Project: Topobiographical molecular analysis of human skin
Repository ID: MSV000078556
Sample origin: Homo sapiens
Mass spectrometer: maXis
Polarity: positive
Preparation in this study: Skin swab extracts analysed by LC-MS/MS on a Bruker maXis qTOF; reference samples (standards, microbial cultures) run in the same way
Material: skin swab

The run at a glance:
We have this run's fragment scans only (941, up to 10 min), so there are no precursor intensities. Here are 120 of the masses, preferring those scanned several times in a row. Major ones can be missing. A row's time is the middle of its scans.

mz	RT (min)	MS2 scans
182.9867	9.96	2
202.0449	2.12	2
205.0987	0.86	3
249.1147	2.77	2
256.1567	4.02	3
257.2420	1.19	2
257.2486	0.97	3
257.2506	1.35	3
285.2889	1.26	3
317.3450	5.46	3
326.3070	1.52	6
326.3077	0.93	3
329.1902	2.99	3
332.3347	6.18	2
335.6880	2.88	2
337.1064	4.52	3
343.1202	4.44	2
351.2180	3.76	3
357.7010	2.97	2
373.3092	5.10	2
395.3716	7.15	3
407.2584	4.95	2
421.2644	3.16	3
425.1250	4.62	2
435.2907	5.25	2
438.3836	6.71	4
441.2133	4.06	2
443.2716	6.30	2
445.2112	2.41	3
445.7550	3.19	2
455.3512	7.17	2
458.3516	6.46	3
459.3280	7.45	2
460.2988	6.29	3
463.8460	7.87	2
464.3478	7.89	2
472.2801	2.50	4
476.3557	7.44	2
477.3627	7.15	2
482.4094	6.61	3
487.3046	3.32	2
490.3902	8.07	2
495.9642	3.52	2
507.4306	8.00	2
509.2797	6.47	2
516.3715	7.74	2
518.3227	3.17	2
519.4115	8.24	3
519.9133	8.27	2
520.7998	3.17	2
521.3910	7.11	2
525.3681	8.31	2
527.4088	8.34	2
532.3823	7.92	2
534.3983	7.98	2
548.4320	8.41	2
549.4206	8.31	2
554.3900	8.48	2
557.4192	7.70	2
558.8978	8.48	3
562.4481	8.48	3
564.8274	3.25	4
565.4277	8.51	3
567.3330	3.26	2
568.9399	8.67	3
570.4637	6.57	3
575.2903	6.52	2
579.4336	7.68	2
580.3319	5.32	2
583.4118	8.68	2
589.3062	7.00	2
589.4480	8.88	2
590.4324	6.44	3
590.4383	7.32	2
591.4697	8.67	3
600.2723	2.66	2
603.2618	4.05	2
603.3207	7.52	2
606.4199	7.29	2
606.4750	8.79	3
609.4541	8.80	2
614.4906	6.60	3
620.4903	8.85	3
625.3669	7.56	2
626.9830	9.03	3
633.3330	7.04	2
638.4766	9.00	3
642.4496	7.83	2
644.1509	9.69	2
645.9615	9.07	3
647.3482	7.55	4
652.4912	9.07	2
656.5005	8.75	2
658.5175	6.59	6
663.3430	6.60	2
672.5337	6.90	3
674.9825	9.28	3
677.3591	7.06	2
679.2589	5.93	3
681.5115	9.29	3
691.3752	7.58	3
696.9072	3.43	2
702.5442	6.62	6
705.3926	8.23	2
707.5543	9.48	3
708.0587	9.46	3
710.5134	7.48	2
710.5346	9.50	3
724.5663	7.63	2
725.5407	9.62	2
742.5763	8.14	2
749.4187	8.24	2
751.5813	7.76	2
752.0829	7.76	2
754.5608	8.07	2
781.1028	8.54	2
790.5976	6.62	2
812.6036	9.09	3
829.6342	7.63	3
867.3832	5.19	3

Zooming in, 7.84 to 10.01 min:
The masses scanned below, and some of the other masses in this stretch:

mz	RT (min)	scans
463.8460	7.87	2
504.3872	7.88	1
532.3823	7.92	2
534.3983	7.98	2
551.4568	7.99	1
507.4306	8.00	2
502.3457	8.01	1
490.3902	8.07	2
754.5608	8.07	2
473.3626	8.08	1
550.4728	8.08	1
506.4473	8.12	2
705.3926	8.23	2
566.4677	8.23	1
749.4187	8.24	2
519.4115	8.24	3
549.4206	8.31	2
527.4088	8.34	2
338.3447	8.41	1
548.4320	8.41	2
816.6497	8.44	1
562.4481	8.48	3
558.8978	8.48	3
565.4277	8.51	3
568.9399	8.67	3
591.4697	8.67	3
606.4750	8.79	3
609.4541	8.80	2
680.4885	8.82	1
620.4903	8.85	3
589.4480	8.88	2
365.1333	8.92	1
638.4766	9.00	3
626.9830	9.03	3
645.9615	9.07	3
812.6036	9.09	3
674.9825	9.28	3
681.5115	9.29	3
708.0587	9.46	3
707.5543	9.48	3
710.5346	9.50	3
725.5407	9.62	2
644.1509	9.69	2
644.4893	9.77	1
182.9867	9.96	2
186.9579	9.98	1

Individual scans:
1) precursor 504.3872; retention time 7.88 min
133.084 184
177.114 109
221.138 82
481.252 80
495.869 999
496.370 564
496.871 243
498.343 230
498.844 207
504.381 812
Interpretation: Ion formula C27H54NO7+; adduct and structure open. A better scan would help confirm this. Much of the strong signal is not assigned to this ion.

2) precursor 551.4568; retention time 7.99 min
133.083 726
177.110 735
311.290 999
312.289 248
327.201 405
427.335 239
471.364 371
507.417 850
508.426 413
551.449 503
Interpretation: Ion formula probably C30H63O8+. A better scan would help confirm this. Much of the strong signal is not assigned to this ion.

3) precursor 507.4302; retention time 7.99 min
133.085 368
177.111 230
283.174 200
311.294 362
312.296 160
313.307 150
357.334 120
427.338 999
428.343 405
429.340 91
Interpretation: Ion formula probably C28H59O7+. This ion alone may not settle the call. (p = 0.63)

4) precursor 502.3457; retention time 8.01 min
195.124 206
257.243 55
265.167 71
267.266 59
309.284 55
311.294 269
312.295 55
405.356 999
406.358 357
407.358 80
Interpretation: Ion formula probably C23H52NO8S+. (p = 0.67)

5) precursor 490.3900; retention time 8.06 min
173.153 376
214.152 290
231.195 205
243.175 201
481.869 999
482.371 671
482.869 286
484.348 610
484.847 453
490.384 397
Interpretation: Ion formula probably C30H52NO4+. A better scan would help confirm this. Much of the strong signal is not assigned to this ion.

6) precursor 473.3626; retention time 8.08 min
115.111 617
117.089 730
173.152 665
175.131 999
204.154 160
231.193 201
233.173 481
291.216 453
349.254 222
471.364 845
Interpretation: Ion formula probably C30H49O4+. A better scan would help confirm this. (p = 0.60).
Possible structures (probability):
Cycloastragenol, CC(C)(O)C1CCC(C)(C2C(O)CC3(C)C4CC(O)C5C(C)(C)C(O)CCC56CC46CCC23C)O1 as [M+H-H2O]+ 0.11
Argentatine A, CC(C)(O)C1CCC(C)(C2C(O)CC3(C)C4CCC5C(C)(C)C(=O)CCC56CC46CCC23C)O1 as [M+H]+ 0.04
Incanilin, CC(C)(O)C1CCC(C)(C2C(O)CC3(C)C4=C(CCC23C)C2(C)CCC(=O)C(C)(C)C2CC4)O1 as [M+H]+ 0.03
other 0.82

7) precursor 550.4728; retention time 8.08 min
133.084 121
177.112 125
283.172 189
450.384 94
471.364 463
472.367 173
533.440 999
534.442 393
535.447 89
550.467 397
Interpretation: Neutral losses: NH3 to 533.440. Ion formula probably C30H64NO7+. A better scan would help confirm this. (p = 0.68).
Possible structures for C30H60O7 [M+NH4]+ (probability):
CCCCCCCCC=CCCCCCCCCOCCOCCOCCOCCOCCOCCO 0.34
other 0.66

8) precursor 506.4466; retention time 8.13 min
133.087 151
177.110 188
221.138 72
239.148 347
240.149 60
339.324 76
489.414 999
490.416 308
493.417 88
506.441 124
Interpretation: [M+NH4]+ of C28H56O6; a weak lead is CCCCCCCCC=CCCCCCCCCOCCOCCOCCOCCOCCO or something close to it. (p = 0.57)

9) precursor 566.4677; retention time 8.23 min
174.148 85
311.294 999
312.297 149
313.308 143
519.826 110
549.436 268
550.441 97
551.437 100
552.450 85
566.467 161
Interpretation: Neutral losses: NH3 to 549.436. [M+NH4]+ of C30H60O8; a weak lead is CCCCCCCCCCCCCCCCCC(=O)OCCOCCOCCOCCOCCOCCO or something close to it. (p = 0.59) Class: Fatty Acyls. A better scan would help confirm this.

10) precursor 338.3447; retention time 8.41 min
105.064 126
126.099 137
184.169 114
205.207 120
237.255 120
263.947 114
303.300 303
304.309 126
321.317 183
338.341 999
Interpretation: Neutral losses: NH3 to 321.317. Likely the lipid FA 22:1 amide (C22H43NO, [M+H]+). A better scan would help confirm this. (p = 0.76)

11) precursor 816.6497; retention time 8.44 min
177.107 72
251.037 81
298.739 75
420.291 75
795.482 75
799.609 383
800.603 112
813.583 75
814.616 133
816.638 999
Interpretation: Ion formula probably C46H90NO10+. A better scan would help confirm this.

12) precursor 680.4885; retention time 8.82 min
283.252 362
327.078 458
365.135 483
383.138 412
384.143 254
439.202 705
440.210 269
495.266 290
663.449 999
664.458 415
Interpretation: [M+NH4]+ of C42H63O4P, probably Tris(2,4-di-tert-butylphenyl)phosphate, CC(C)(C)c1ccc(OP(=O)(Oc2ccc(C(C)(C)C)cc2C(C)(C)C)Oc2ccc(C(C)(C)C)cc2C(C)(C)C)c(C(C)(C)C)c1. (p = 0.80).
Possible structures for C42H63O4P [M+NH4]+ (probability):
Tris(2,4-di-tert-butylphenyl)phosphate, CC(C)(C)c1ccc(OP(=O)(Oc2ccc(C(C)(C)C)cc2C(C)(C)C)Oc2ccc(C(C)(C)C)cc2C(C)(C)C)c(C(C)(C)C)c1 0.80
other 0.20

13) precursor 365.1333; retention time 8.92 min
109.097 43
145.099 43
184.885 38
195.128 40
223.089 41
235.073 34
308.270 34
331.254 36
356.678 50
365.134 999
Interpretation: Ion formula probably C20H22NaO5+. A better scan would help confirm this.

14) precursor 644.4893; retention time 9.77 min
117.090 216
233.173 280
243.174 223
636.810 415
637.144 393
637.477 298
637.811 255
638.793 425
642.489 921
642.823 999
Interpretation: Ion formula probably C32H70NO11+.

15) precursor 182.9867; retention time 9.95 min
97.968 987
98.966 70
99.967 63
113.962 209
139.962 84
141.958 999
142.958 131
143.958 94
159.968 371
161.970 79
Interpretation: Likely inorganic or metal-containing ion. (p = 0.80)

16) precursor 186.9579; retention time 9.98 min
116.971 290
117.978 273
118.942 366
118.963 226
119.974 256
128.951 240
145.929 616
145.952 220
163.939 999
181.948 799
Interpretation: Likely inorganic or metal-containing ion. A better scan would help confirm this. (p = 0.76)

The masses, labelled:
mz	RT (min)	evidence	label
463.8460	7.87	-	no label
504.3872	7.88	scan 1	probably C27H54NO7+ (the spectrum may be mixed), in a PEG-type series, so probably a contaminant
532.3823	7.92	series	probably an ethoxylated polymer, one of a series with steps of C2H4O
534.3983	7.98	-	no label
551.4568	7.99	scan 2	tentatively C30H63O8+ (the spectrum may be mixed)
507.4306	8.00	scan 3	tentatively C28H59O7+
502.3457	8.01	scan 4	tentatively C23H52NO8S+
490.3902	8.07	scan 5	tentatively C30H52NO4+ (the spectrum may be mixed)
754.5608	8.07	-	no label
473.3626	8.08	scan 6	tentatively C30H49O4+
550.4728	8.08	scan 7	tentatively C30H64NO7+
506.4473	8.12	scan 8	tentatively CCCCCCCCC=CCCCCCCCCOCCOCCOCCOCCOCCO or an isomer, C28H56O6 [M+NH4]+, usually a lab contaminant
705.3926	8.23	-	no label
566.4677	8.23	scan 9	tentatively CCCCCCCCCCCCCCCCCC(=O)OCCOCCOCCOCCOCCOCCO or an isomer, C30H60O8 [M+NH4]+, usually a lab contaminant
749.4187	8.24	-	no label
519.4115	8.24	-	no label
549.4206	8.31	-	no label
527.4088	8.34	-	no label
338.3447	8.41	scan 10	likely FA 22:1 amide, C22H43NO [M+H]+, usually a lab contaminant
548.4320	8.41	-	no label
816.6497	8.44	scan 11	tentatively C46H90NO10+, in a PEG-type series, so probably a contaminant
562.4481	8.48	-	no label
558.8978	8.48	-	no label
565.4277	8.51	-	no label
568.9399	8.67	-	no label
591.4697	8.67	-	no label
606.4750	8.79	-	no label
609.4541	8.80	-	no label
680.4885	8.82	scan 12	likely Tris(2,4-di-tert-butylphenyl)phosphate, C42H63O4P [M+NH4]+, usually a lab contaminant
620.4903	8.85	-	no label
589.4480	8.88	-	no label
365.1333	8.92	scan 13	tentatively C20H22NaO5+
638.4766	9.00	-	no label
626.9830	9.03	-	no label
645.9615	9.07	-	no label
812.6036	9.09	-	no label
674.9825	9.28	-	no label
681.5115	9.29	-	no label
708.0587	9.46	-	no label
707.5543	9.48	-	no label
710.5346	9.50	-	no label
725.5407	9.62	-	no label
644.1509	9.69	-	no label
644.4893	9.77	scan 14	tentatively C32H70NO11+
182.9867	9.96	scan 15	probably an inorganic or metal-containing ion
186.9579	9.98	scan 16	probably an inorganic or metal-containing ion